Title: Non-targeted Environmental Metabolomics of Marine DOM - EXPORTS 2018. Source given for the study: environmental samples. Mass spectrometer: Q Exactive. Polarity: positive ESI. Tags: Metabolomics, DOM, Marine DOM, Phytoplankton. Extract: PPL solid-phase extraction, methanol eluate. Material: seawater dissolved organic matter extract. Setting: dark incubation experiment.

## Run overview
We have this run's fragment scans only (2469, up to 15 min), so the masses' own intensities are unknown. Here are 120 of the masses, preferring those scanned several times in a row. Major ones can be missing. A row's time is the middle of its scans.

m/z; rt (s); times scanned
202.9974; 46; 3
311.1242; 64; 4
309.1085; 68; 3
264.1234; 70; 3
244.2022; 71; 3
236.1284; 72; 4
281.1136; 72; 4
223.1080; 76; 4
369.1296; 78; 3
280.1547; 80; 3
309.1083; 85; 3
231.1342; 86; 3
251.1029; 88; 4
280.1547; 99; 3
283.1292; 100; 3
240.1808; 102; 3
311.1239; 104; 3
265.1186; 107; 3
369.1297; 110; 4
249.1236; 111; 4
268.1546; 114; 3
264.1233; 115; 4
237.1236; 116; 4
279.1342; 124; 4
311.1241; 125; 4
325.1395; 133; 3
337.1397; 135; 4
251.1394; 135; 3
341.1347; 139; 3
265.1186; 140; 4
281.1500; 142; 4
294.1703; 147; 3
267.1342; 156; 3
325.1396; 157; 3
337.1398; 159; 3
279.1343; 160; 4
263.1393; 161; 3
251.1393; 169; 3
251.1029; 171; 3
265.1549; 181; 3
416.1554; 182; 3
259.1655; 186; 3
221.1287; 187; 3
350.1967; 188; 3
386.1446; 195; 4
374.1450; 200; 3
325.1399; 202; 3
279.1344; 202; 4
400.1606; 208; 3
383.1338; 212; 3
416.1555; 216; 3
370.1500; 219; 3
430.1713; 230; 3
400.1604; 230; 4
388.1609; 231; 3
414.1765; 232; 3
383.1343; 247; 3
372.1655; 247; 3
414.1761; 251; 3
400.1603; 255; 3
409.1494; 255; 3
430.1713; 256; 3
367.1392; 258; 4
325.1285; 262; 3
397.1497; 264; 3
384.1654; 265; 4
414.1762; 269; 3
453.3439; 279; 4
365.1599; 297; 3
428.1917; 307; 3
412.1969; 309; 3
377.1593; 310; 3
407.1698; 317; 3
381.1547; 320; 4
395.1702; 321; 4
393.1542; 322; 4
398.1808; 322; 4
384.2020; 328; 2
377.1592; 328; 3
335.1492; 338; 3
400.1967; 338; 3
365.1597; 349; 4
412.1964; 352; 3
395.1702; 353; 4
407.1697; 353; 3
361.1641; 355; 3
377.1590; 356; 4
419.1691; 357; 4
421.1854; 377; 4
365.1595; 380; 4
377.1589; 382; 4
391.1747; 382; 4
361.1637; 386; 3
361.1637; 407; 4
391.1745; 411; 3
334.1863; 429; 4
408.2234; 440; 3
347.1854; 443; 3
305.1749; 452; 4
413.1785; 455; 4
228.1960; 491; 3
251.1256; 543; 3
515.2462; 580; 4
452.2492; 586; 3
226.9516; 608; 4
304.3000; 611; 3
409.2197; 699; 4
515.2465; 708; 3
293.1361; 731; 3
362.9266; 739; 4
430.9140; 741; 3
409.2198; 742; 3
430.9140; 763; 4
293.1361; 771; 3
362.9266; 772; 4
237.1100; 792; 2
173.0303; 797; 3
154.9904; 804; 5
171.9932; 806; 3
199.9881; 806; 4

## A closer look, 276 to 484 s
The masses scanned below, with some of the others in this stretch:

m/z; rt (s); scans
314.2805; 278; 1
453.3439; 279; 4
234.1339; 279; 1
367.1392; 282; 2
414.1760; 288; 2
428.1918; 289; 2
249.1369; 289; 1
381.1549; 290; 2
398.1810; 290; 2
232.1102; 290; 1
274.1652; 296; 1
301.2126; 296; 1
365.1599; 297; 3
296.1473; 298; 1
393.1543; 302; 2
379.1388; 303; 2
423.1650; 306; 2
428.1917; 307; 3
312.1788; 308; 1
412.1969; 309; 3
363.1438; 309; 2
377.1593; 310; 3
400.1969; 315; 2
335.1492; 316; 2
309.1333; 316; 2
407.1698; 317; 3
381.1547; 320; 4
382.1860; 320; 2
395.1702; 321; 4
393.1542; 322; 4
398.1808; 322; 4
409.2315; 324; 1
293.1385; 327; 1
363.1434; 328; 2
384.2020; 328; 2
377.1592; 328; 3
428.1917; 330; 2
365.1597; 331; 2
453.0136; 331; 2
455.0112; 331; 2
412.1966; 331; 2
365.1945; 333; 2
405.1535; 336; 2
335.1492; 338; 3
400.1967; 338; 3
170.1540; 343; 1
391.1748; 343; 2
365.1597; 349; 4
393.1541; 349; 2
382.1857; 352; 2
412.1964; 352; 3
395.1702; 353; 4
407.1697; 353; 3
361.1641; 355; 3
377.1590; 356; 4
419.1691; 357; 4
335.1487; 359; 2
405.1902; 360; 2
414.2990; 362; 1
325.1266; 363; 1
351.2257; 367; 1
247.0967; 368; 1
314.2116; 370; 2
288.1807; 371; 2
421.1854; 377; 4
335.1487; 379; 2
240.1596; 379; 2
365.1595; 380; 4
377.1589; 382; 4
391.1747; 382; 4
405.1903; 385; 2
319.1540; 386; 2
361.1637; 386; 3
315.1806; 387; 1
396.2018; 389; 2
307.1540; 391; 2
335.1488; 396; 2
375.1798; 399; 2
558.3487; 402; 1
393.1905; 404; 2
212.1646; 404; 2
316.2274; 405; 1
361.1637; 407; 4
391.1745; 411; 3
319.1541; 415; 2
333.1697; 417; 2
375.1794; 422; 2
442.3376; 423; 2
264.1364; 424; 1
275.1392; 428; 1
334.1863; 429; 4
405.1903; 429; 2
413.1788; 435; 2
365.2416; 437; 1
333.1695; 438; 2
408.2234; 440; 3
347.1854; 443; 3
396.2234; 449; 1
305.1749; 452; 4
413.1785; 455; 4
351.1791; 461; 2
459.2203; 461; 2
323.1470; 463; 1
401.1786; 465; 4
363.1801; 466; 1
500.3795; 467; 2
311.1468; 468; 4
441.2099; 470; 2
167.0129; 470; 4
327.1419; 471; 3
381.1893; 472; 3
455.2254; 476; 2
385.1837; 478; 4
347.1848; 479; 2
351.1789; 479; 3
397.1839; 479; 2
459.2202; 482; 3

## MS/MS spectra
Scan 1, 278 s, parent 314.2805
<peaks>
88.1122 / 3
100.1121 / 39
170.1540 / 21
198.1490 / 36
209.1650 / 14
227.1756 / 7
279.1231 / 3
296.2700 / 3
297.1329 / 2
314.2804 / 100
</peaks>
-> Ion C17H36N3O2+, likely [M+H]+ of C17H35N3O2; structure open.
Candidates for C17H35N3O2 [M+H]+, with the chance of each:
- CCCCCNC(=O)CCCCC(=O)NCCCCCCN (in silico) 0.20
- not listed 0.80
Peaks:
- 88.1122: C5H14N+
- 100.1121: C6H14N+
- 170.1540: C10H20NO+ (loss of C7H16N2O)
- 198.1490: C11H20NO2+ (loss of C6H16N2)
- 227.1756: C12H23N2O2+ (loss of C5H13N)
- 296.2700: C17H34N3O+ (loss of H2O)
- 314.2804: C17H36N3O2+ precursor

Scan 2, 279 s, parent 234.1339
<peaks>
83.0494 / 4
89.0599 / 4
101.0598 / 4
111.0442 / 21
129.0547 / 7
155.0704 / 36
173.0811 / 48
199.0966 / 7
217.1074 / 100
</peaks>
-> Ion formula C10H20NO5+; adduct and structure open.
Peaks:
- 89.0599: C4H9O2+ (loss of C6H11NO3)
- 111.0442: C6H7O2+
- 129.0547: C6H9O3+ (loss of C4H11NO2)
- 155.0704: C8H11O3+
- 173.0811: C8H13O4+ (loss of C2H7NO)
- 199.0966: C10H15O4+ (loss of H2O + NH3)
- 217.1074: C10H17O5+ (loss of NH3)

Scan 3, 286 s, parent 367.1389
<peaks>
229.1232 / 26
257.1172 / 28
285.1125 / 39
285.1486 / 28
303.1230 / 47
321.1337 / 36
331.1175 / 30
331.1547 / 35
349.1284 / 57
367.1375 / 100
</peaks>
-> Ion formula C18H23O8+; adduct and structure open.
Peaks:
- 229.1232: C15H17O2+ (loss of C3H6O6)
- 257.1172: C16H17O3+ (loss of C2H6O5)
- 285.1125: C17H17O4+
- 303.1230: C17H19O5+ (loss of CH2O2 + H2O)
- 321.1337: C17H21O6+ (loss of CH2O2)
- 331.1175: C18H19O6+ (loss of 2 H2O)
- 349.1284: C18H21O7+ (loss of H2O)
- 367.1375: C18H23O8+ precursor

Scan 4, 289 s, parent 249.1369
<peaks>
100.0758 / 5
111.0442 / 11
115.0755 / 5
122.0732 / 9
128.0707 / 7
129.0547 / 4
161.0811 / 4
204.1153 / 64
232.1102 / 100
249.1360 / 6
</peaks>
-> Ion C11H22ClN2O2+, likely [M+H]+ of C11H21ClN2O2; structure open.
Candidates for C11H21ClN2O2 [M+H]+, with the chance of each:
- NC(=O)CCCCC(=O)NCCCCCCl (in silico) 0.21
- not listed 0.79
Peaks:
- 100.0758: C5H10NO+ (loss of C6H12ClNO)
- 111.0442: C6H7O2+
- 115.0755: C6H11O2+ (loss of C5H11ClN2)
- 122.0732: C5H13ClN+ (loss of C6H9NO2)
- 128.0707: C6H10NO2+ (loss of C5H12ClN)
- 204.1153: C10H19ClNO+ (loss of CH3NO)
- 232.1102: C11H19ClNO2+ (loss of NH3)
- 249.1360: C11H22ClN2O2+ precursor

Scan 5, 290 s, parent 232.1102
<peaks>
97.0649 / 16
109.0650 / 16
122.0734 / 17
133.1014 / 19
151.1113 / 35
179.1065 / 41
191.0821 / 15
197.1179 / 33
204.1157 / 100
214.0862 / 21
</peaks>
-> Appears at about the same time as scan 4, and together they fit one molecule, C11H21ClN2O2, as [M+H]+ there and [M+H-NH3]+ here. So this ion is probably C11H19ClNO2+.
Candidates, with the chance of each:
- O=C(O)CCCCC(=O)NCCCCCCl as [M+H-H2O]+ (in silico) 0.12
- 1-(5-chloropentyl)azepane-2,7-dione, O=C1CCCCC(=O)N1CCCCCCl as [M+H]+ 0.04
- not listed 0.84
Peaks:
- 97.0649: C6H9O+ (loss of C5H10ClNO)
- 109.0650: C7H9O+ (loss of C4H10ClNO)
- 122.0734: C5H13ClN+ (loss of C6H6O2)
- 133.1014: C10H13+
- 151.1113: C10H15O+ (loss of CH4ClNO)
- 204.1157: C10H19ClNO+ (loss of CO)

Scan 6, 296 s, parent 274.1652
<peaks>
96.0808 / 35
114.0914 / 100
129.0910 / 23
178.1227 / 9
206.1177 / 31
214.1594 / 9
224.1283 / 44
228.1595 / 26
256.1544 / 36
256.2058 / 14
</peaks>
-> Tentatively 6-[(6-methoxy-6-oxohexyl)amino]-6-oxohexanoic acid, COC(=O)CCCCCNC(=O)CCCCC(=O)O (C13H23NO5, [M+H]+).
Candidates for C13H23NO5 [M+H]+, with the chance of each:
- 6-[(6-methoxy-6-oxohexyl)amino]-6-oxohexanoic acid, COC(=O)CCCCCNC(=O)CCCCC(=O)O 0.66
- not listed 0.34
Peaks:
- 96.0808: C6H10N+ (loss of C7H14O5)
- 114.0914: C6H12NO+ (loss of C7H12O4)
- 129.0910: C7H13O2+ (loss of C6H11NO3)
- 178.1227: C11H16NO+
- 206.1177: C12H16NO2+
- 224.1283: C12H18NO3+
- 228.1595: C12H22NO3+ (loss of CH2O2)
- 256.1544: C13H22NO4+ (loss of H2O)

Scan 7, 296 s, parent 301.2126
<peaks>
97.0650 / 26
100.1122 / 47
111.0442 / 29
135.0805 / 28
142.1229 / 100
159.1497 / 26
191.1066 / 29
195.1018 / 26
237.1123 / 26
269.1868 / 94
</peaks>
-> Ion C15H29N2O4+, likely [M+H]+ of C15H28N2O4; structure open.
Peaks:
- 97.0650: C6H9O+
- 100.1122: C6H14N+
- 111.0442: C6H7O2+ (loss of C9H22N2O2)
- 135.0805: C9H11O+
- 142.1229: C8H16NO+ (loss of C7H13NO3)
- 159.1497: C8H19N2O+ (loss of C7H10O3)
- 191.1066: C12H15O2+
- 269.1868: C14H25N2O3+ (loss of CH4O)

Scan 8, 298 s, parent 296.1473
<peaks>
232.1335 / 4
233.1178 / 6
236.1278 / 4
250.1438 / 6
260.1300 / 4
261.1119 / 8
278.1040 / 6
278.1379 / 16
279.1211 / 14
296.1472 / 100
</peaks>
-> Comes out with scan 6, and the two masses fit one molecule, C13H23NO5, as [M+H]+ there and [M+Na]+ here. That would make the ion C13H23NNaO5+.
Peaks:
- 236.1278: C13H18NO3+
- 279.1211: C13H20NaO5+ (loss of NH3)
- 296.1472: C13H23NNaO5+ precursor

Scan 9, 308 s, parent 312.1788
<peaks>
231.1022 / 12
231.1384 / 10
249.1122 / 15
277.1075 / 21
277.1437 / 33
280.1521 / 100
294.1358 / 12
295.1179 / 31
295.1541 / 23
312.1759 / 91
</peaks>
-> Mass differences fit CH4O to 280.1521.

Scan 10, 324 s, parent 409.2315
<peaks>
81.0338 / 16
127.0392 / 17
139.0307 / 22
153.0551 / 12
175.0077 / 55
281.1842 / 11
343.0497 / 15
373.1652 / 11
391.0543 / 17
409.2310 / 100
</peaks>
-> Ion formula C19H34N2NaO6+; adduct and structure open. Another ion of the same compound would help confirm this.

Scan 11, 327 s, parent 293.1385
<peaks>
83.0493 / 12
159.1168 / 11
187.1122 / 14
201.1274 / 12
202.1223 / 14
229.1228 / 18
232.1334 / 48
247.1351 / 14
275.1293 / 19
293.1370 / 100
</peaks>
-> Ion formula C16H21O5+; adduct and structure open.
Peaks:
- 83.0493: C5H7O+
- 159.1168: C12H15+ (loss of C4H6O5)
- 187.1122: C13H15O+ (loss of C3H6O4)
- 201.1274: C14H17O+ (loss of C2H4O4)
- 229.1228: C15H17O2+ (loss of CH2O2 + H2O)
- 293.1370: C16H21O5+ precursor

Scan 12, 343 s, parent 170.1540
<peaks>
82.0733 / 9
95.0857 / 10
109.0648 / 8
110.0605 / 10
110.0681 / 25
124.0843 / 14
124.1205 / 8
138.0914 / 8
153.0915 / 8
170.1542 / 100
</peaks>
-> Best ion formula, uncertain: C10H20NO+. May be an in-source fragment.

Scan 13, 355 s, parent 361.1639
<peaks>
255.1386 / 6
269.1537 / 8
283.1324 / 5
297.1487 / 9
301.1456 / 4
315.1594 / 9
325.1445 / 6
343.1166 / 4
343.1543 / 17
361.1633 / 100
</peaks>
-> Ion C20H25O6+, likely [M+H]+ of C20H24O6; structure open.
Peaks:
- 255.1386: C17H19O2+ (loss of C3H6O4)
- 269.1537: C18H21O2+ (loss of C2H4O4)
- 283.1324: C18H19O3+ (loss of C2H6O3)
- 297.1487: C19H21O3+ (loss of CH2O2 + H2O)
- 315.1594: C19H23O4+ (loss of CH2O2)
- 325.1445: C20H21O4+ (loss of 2 H2O)
- 343.1543: C20H23O5+ (loss of H2O)
- 361.1633: C20H25O6+ precursor

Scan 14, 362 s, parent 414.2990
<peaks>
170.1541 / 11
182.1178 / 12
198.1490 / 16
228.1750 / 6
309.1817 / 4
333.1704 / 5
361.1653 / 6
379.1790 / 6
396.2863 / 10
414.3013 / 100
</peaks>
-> Small ions: 170.1541 C10H20NO+. Ranked ion formulas (unconfirmed): C19H45NO6P+, score 0.22.

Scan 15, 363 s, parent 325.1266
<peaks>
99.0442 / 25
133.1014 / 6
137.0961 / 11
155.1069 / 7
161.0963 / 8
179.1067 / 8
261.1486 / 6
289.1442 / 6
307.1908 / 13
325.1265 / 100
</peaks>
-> Best ion formula, uncertain: C14H22NaO7+. Another ion of the same compound would help confirm this.
Peaks:
- 99.0442: C5H7O2+
- 133.1014: C10H13+ (loss of C4H9NaO7)
- 137.0961: C9H13O+ (loss of C5H9NaO6)
- 155.1069: C9H15O2+ (loss of C5H7NaO5)
- 161.0963: C11H13O+
- 179.1067: C11H15O2+ (loss of C3H7NaO5)
- 325.1265: C14H22NaO7+ precursor

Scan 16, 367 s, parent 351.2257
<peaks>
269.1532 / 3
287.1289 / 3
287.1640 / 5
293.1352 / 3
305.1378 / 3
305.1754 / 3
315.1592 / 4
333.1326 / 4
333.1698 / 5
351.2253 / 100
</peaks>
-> Ion formula C17H32N2NaO4+; adduct and structure open. Another ion of the same compound would help confirm this.

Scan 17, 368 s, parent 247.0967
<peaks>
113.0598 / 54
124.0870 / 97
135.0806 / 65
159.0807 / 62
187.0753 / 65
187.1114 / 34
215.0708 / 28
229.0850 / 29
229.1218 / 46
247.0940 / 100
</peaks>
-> Mass differences fit CH4O to 215.0708, C2H4O2 to 187.0753. Small ions: 135.0806 C9H11O+, 124.0870 C6H10N3+, 113.0598 C6H9O2+.

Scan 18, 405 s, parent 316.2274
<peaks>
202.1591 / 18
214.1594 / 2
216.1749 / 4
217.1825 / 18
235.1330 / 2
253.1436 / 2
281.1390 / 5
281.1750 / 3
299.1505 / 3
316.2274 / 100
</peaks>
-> Ion C20H30NO2+, likely [M+H]+ of C20H29NO2; structure open.
Peaks:
- 202.1591: C14H20N+ (loss of C6H10O2)
- 214.1594: C15H20N+ (loss of C5H10O2)
- 216.1749: C15H22N+ (loss of C5H8O2)
- 217.1825: C15H23N+•
- 316.2274: C20H30NO2+ precursor

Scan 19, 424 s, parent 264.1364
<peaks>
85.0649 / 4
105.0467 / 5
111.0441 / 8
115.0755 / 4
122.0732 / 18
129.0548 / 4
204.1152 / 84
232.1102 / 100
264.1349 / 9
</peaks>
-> Best ion formula, uncertain: C12H23ClNO3+.
Peaks:
- 105.0467: C5H10Cl+ (loss of C7H13NO3)
- 111.0441: C6H7O2+
- 115.0755: C6H11O2+ (loss of C6H12ClNO)
- 122.0732: C5H13ClN+ (loss of C7H10O3)
- 129.0548: C6H9O3+ (loss of C6H14ClN)
- 204.1152: C10H19ClNO+ (loss of C2H4O2)
- 232.1102: C11H19ClNO2+ (loss of CH4O)
- 264.1349: C12H23ClNO3+ precursor

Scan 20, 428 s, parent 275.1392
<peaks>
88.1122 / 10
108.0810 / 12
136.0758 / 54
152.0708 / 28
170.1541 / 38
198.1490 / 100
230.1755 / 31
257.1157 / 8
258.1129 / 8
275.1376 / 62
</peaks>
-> Small ions: 152.0708 C8H10NO2+, 136.0758 C8H10NO+, 108.0810 C7H10N+, 88.1122 C5H14N+. Commonly read as 136.0758 (tyrosine immonium), though other structures fit.

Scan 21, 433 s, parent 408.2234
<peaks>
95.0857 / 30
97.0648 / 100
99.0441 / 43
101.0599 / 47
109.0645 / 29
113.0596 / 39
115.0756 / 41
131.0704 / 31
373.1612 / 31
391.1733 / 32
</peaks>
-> Ion C18H34NO9+, likely [M+NH4]+ of C18H30O9; structure open.
Peaks:
- 95.0857: C7H11+
- 97.0648: C6H9O+
- 99.0441: C5H7O2+
- 101.0599: C5H9O2+
- 109.0645: C7H9O+
- 113.0596: C6H9O2+
- 115.0756: C6H11O2+
- 131.0704: C6H11O3+

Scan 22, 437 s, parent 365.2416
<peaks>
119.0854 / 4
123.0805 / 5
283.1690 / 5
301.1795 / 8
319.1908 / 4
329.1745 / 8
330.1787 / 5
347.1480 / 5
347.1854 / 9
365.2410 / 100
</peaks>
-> Ion formula C18H34N2NaO4+; adduct and structure open. Another ion of the same compound would help confirm this.

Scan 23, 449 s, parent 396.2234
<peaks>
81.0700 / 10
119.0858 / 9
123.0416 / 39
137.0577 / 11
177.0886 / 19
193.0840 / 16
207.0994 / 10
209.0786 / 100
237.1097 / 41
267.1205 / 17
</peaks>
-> Best ion formula, uncertain: C17H34NO9+. Another ion of the same compound would help confirm this. Some main peaks are unassigned, so the spectrum may be mixed.

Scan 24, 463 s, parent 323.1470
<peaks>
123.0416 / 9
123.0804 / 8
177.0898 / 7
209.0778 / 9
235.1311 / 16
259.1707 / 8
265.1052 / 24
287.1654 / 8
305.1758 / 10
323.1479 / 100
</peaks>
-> Best ion formula, uncertain: C15H24NaO6+.
Peaks:
- 123.0416: C5H8NaO2+
- 209.0778: C9H14NaO4+ (loss of C6H10O2)
- 235.1311: C12H20NaO3+ (loss of C3H4O3)
- 265.1052: C12H18NaO5+ (loss of C3H6O)
- 323.1479: C15H24NaO6+ precursor

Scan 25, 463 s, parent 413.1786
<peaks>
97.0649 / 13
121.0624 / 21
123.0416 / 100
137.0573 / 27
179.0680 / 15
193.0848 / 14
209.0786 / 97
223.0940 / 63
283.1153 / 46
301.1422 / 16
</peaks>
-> Ion C18H30NaO9+, likely [M+Na]+ of C18H30O9; structure open.
Peaks:
- 97.0649: C6H9O+
- 121.0624: C6H10NaO+
- 123.0416: C5H8NaO2+
- 137.0573: C6H10NaO2+
- 179.0680: C8H12NaO3+
- 209.0786: C9H14NaO4+
- 223.0940: C10H16NaO4+ (loss of C8H14O5)
- 283.1153: C12H20NaO6+ (loss of C6H10O3)

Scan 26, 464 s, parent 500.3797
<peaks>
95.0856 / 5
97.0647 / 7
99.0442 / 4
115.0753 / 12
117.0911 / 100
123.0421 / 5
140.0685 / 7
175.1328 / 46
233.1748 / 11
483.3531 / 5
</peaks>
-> Likely PPG (8), CC(O)COC(C)COC(C)COC(C)COC(C)COC(C)COC(C)COC(C)CO (C24H50O9, [M+NH4]+).
Candidates for C24H50O9 [M+NH4]+, with the chance of each:
- PPG (8), CC(O)COC(C)COC(C)COC(C)COC(C)COC(C)COC(C)COC(C)CO 0.75
- OCCCOCCCOCCCOCCCOCCCOCCCOCCCOCCCO 0.05
- CC(O)COC(C)COC(C)COC(C)COCC(C)OCC(C)OCC(C)OCC(C)O 0.04
- not listed 0.16
Peaks:
- 95.0856: C7H11+
- 97.0647: C6H9O+
- 99.0442: C5H7O2+
- 115.0753: C6H11O2+
- 117.0911: C6H13O2+
- 175.1328: C9H19O3+
- 233.1748: C12H25O4+
- 483.3531: C24H51O9+ (loss of NH3)

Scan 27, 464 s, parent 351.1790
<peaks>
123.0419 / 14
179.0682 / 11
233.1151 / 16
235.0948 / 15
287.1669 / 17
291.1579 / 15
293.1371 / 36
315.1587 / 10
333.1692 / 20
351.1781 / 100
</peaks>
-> Mass differences fit H2O to 333.1692, 2 H2O to 315.1587, C2H4O2 to 291.1579.

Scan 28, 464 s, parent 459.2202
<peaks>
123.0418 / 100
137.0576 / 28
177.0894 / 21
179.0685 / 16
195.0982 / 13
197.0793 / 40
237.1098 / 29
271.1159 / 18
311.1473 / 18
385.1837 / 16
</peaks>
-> Reads as magnesium adduct ion (MgC16H38N3O8Cl+).

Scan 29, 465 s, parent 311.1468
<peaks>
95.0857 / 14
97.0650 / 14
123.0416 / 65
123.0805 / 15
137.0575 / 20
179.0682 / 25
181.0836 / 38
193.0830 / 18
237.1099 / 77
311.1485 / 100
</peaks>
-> Ion C14H24NaO6+, likely [M+Na]+ of C14H24O6; structure open.
Peaks:
- 95.0857: C7H11+
- 97.0650: C6H9O+
- 123.0416: C5H8NaO2+ (loss of C9H16O4)
- 137.0575: C6H10NaO2+ (loss of C8H14O4)
- 179.0682: C8H12NaO3+ (loss of C6H12O3)
- 181.0836: C8H14NaO3+ (loss of C6H10O3)
- 193.0830: C9H14NaO3+ (loss of C5H10O3)
- 237.1099: C11H18NaO4+ (loss of C3H6O2)
- 311.1485: C14H24NaO6+ precursor

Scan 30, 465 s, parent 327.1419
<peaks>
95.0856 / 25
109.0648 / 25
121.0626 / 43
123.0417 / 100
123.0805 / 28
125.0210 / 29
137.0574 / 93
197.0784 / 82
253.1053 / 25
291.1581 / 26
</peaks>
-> Ion C14H24NaO7+, likely [M+Na]+ of C14H24O7; structure open. A better scan would help confirm this.
Peaks:
- 95.0856: C7H11+
- 109.0648: C7H9O+
- 121.0626: C6H10NaO+
- 123.0417: C5H8NaO2+
- 125.0210: C4H6NaO3+
- 137.0574: C6H10NaO2+ (loss of C8H14O5)
- 197.0784: C8H14NaO4+ (loss of C6H10O3)
- 253.1053: C11H18NaO5+ (loss of C3H6O2)

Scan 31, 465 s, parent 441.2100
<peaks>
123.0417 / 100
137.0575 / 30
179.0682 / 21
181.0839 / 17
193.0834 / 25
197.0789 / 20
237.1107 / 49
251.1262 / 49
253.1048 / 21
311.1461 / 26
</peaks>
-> Ion C20H34NaO9+, likely [M+Na]+ of C20H34O9; structure open.
Peaks:
- 123.0417: C5H8NaO2+
- 137.0575: C6H10NaO2+
- 179.0682: C8H12NaO3+
- 181.0839: C8H14NaO3+
- 193.0834: C9H14NaO3+
- 197.0789: C8H14NaO4+
- 237.1107: C11H18NaO4+
- 251.1262: C12H20NaO4+ (loss of C8H14O5)
- 253.1048: C11H18NaO5+ (loss of C9H16O4)
- 311.1461: C14H24NaO6+ (loss of C6H10O3)

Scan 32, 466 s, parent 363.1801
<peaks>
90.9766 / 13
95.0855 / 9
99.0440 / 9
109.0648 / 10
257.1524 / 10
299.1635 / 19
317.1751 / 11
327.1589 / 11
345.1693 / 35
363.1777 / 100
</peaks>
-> Mass differences fit H2O to 345.1693, 2 H2O to 327.1589, CH2O2 to 317.1751, CH2O2 + H2O to 299.1635. Small ions: 109.0648 C7H9O+, 99.0440 C5H7O2+, 95.0855 C7H11+.

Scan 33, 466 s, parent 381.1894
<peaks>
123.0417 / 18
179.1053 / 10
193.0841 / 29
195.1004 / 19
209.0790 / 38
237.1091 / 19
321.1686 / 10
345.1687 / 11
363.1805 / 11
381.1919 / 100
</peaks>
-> Mass differences fit 2 H2O to 345.1687, C2H4O2 to 321.1686.

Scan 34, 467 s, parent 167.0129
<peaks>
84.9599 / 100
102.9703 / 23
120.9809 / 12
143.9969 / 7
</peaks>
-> Reads as inorganic or metal-containing ion.

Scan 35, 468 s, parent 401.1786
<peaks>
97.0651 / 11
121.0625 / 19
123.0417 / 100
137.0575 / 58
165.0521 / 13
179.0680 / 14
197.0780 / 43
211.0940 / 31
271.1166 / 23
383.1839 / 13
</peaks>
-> Best ion formula, uncertain: C17H30NaO9+. Another ion of the same compound would help confirm this.
Peaks:
- 97.0651: C6H9O+
- 121.0625: C6H10NaO+
- 123.0417: C5H8NaO2+
- 137.0575: C6H10NaO2+
- 165.0521: C7H10NaO3+
- 179.0680: C8H12NaO3+
- 197.0780: C8H14NaO4+
- 211.0940: C9H16NaO4+ (loss of C8H14O5)

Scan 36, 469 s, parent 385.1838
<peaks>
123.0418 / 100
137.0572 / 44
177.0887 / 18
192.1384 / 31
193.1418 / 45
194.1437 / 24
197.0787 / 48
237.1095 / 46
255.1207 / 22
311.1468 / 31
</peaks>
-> Ion C17H30NaO8+, likely [M+Na]+ of C17H30O8; structure open.
Peaks:
- 123.0418: C5H8NaO2+
- 137.0572: C6H10NaO2+
- 177.0887: C9H14NaO2+
- 197.0787: C8H14NaO4+ (loss of C9H16O4)
- 237.1095: C11H18NaO4+ (loss of C6H12O4)
- 255.1207: C11H20NaO5+ (loss of C6H10O3)
- 311.1468: C14H24NaO6+ (loss of C3H6O2)

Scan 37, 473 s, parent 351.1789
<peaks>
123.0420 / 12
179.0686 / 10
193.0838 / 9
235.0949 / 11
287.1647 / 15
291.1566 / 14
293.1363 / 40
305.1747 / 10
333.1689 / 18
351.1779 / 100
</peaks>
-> Ion C17H28NaO6+, likely [M+Na]+ of C17H28O6; structure open. A better scan would help confirm this.
Peaks:
- 123.0420: C5H8NaO2+
- 179.0686: C8H12NaO3+ (loss of C9H16O3)
- 193.0838: C9H14NaO3+ (loss of C8H14O3)
- 235.0949: C11H16NaO4+ (loss of C6H12O2)
- 291.1566: C15H24NaO4+ (loss of C2H4O2)
- 293.1363: C14H22NaO5+ (loss of C3H6O)
- 351.1779: C17H28NaO6+ precursor

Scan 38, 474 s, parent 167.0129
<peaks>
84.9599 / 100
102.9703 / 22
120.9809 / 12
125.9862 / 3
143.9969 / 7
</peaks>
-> Reads as inorganic or metal-containing ion.

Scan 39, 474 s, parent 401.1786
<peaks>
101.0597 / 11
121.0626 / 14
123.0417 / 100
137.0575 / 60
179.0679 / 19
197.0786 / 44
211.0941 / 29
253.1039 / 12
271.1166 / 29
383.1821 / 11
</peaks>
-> Ion C17H30NaO9+, likely [M+Na]+ of C17H30O9; structure open.
Peaks:
- 101.0597: C5H9O2+
- 121.0626: C6H10NaO+
- 123.0417: C5H8NaO2+
- 137.0575: C6H10NaO2+
- 179.0679: C8H12NaO3+
- 197.0786: C8H14NaO4+
- 211.0941: C9H16NaO4+ (loss of C8H14O5)
- 253.1039: C11H18NaO5+ (loss of C6H12O4)

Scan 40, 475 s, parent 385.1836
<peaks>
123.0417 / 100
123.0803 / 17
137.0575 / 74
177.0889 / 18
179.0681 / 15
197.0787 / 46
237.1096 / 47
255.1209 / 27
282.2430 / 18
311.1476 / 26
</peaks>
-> Best ion formula, uncertain: C17H30NaO8+.
Peaks:
- 123.0417: C5H8NaO2+
- 137.0575: C6H10NaO2+
- 177.0889: C9H14NaO2+
- 179.0681: C8H12NaO3+
- 197.0787: C8H14NaO4+ (loss of C9H16O4)
- 237.1096: C11H18NaO4+ (loss of C6H12O4)
- 255.1209: C11H20NaO5+ (loss of C6H10O3)
- 311.1476: C14H24NaO6+ (loss of C3H6O2)

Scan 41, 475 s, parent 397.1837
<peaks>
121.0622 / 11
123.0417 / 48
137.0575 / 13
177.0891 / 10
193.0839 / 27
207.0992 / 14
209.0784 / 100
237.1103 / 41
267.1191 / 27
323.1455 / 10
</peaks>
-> Ion C18H30NaO8+, likely [M+Na]+ of C18H30O8; structure open.
Peaks:
- 121.0622: C6H10NaO+
- 123.0417: C5H8NaO2+
- 137.0575: C6H10NaO2+
- 177.0891: C9H14NaO2+
- 193.0839: C9H14NaO3+
- 207.0992: C10H16NaO3+ (loss of C8H14O5)
- 209.0784: C9H14NaO4+ (loss of C9H16O4)
- 237.1103: C11H18NaO4+ (loss of C7H12O4)

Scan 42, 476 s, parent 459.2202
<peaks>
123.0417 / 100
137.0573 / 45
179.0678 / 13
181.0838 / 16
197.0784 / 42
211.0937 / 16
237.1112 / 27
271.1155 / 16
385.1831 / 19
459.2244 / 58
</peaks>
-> Reads as magnesium adduct ion (MgC16H38N3O8Cl+).

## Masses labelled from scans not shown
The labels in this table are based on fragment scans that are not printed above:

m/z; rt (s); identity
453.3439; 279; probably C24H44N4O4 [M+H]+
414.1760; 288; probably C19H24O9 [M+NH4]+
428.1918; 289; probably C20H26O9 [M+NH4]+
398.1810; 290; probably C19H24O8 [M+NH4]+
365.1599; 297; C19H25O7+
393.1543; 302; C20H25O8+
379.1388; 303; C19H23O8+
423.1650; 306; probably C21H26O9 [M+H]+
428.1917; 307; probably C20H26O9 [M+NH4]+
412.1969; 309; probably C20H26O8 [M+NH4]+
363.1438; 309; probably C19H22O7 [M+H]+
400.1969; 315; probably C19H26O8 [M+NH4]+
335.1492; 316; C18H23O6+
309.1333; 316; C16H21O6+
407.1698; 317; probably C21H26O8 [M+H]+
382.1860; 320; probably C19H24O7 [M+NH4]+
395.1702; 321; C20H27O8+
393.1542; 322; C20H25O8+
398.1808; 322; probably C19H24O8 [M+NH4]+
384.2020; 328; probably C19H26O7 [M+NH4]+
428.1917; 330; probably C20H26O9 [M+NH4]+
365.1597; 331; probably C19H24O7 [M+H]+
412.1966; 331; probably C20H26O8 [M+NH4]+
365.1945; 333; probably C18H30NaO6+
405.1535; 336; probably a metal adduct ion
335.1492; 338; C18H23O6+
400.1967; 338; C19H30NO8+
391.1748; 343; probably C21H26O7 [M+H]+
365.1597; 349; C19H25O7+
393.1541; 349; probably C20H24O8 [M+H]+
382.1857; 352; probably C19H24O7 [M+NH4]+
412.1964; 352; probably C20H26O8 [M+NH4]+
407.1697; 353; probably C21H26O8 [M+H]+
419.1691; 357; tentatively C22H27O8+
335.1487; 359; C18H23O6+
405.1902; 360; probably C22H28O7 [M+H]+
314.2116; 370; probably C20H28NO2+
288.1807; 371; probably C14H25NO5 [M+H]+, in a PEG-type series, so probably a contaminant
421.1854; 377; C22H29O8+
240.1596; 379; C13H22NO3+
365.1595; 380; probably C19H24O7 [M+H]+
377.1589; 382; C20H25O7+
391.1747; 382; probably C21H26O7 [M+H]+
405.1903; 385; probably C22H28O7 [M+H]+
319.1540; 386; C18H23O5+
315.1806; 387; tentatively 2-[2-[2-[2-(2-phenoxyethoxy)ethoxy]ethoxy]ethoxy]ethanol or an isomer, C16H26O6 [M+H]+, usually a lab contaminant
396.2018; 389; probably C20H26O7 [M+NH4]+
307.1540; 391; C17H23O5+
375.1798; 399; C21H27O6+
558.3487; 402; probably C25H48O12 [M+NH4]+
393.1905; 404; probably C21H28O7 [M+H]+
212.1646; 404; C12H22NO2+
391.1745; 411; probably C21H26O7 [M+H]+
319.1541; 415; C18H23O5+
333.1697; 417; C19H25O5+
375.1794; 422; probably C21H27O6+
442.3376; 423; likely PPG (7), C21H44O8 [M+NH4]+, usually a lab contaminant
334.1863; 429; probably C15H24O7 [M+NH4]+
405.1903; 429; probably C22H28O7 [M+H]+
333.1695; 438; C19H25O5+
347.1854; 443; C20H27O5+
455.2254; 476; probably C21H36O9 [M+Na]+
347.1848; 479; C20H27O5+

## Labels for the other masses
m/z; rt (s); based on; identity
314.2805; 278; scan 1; probably C17H35N3O2 [M+H]+
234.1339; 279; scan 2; C10H20NO5+
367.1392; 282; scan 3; C18H23O8+
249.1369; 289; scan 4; probably C11H21ClN2O2 [M+H]+
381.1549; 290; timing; probably [M+H]+ of the molecule that gives 398.1810 (C19H24O8)
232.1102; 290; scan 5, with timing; probably [M+H-NH3]+ of the molecule that gives 249.1369 (C11H21ClN2O2)
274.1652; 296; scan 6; tentatively 6-[(6-methoxy-6-oxohexyl)amino]-6-oxohexanoic acid, C13H23NO5 [M+H]+, usually a lab contaminant
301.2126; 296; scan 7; probably C15H28N2O4 [M+H]+
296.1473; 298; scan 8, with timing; probably [M+Na]+ of the molecule that gives 274.1652 (C13H23NO5), usually a lab contaminant
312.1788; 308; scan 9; not assigned
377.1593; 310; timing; probably [M+H-H2O]+ of the molecule that gives 412.1969 (C20H26O8)
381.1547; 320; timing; probably [M+H]+ of the molecule that gives 398.1808 (C19H24O8)
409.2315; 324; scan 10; probably C19H34N2NaO6+
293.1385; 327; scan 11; C16H21O5+
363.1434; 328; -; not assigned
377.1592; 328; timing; probably [M+H-H2O]+ of the molecule that gives 412.1966 (C20H26O8)
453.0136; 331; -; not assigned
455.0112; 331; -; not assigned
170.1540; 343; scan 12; tentatively C10H20NO+
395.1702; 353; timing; probably [M+H]+ of the molecule that gives 412.1964 (C20H26O8)
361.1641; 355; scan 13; probably C20H24O6 [M+H]+
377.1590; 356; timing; probably [M+H-H2O]+ of the molecule that gives 412.1964 (C20H26O8)
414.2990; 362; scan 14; not assigned
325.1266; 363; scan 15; tentatively C14H22NaO7+
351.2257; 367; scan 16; probably C17H32N2NaO4+
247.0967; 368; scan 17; not assigned
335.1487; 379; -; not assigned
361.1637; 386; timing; probably [M+H-H2O]+ of the molecule that gives 396.2018 (C20H26O7)
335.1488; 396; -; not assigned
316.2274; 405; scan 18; probably C20H29NO2 [M+H]+
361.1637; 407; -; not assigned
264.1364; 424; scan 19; tentatively C12H23ClNO3+
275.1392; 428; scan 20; not assigned
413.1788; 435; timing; probably [M+Na]+ of the molecule that gives 408.2234 (C18H30O9)
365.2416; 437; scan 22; probably C18H34N2NaO4+
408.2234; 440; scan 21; probably C18H30O9 [M+NH4]+
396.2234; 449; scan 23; tentatively C17H34NO9+ (the spectrum may be mixed)
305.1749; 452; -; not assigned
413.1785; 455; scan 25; probably C18H30O9 [M+Na]+
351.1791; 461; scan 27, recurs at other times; not assigned (perhaps background, or a peak's tail)
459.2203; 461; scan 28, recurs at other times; probably a magnesium adduct ion (perhaps background, or a peak's tail)
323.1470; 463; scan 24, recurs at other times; tentatively C15H24NaO6+ (perhaps background, or a peak's tail)
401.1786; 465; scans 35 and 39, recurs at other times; probably C17H30O9 [M+Na]+ (perhaps background, or a peak's tail)
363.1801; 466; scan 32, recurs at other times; not assigned (perhaps background, or a peak's tail)
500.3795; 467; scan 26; likely PPG (8), C24H50O9 [M+NH4]+, usually a lab contaminant
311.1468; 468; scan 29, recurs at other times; probably C14H24O6 [M+Na]+ (perhaps background, or a peak's tail)
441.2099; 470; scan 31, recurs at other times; probably C20H34O9 [M+Na]+ (perhaps background, or a peak's tail)
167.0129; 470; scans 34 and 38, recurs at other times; probably an inorganic or metal-containing ion (perhaps background, or a peak's tail)
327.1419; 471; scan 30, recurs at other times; probably C14H24O7 [M+Na]+ (perhaps background, or a peak's tail)
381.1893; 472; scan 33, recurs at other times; not assigned (perhaps background, or a peak's tail)
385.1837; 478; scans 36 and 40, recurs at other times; probably C17H30O8 [M+Na]+ (perhaps background, or a peak's tail)
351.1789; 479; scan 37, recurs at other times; probably C17H28O6 [M+Na]+ (perhaps background, or a peak's tail)
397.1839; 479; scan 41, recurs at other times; probably C18H30O8 [M+Na]+ (perhaps background, or a peak's tail)
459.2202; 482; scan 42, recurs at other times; probably a magnesium adduct ion (perhaps background, or a peak's tail)

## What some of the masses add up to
- At 289 s, 2 masses probably come from one molecule, C11H21ClN2O2: 249.1369 [M+H]+ and 232.1102 [M+H-NH3]+.
- At 290 s, 2 masses probably come from one molecule, C19H24O8: 398.1810 [M+NH4]+ and 381.1549 [M+H]+.
- At 296 s, 2 masses probably come from one molecule, tentatively 6-[(6-methoxy-6-oxohexyl)amino]-6-oxohexanoic acid (C13H23NO5), usually a lab contaminant: 274.1652 [M+H]+ and 296.1473 [M+Na]+.
- At 309 s, 2 masses probably come from one molecule, C20H26O8: 412.1969 [M+NH4]+ and 377.1593 [M+H-H2O]+.
- At 322 s, 2 masses probably come from one molecule, C19H24O8: 398.1808 [M+NH4]+ and 381.1547 [M+H]+.
- At 331 s, 2 masses probably come from one molecule, C20H26O8: 412.1966 [M+NH4]+ and 377.1592 [M+H-H2O]+.
- At 352 s, 3 masses probably come from one molecule, C20H26O8: 412.1964 [M+NH4]+, 395.1702 [M+H]+ and 377.1590 [M+H-H2O]+.
- At 389 s, 2 masses probably come from one molecule, C20H26O7: 396.2018 [M+NH4]+ and 361.1637 [M+H-H2O]+.
- At 440 s, 2 masses probably come from one molecule, C18H30O9: 408.2234 [M+NH4]+ and 413.1788 [M+Na]+.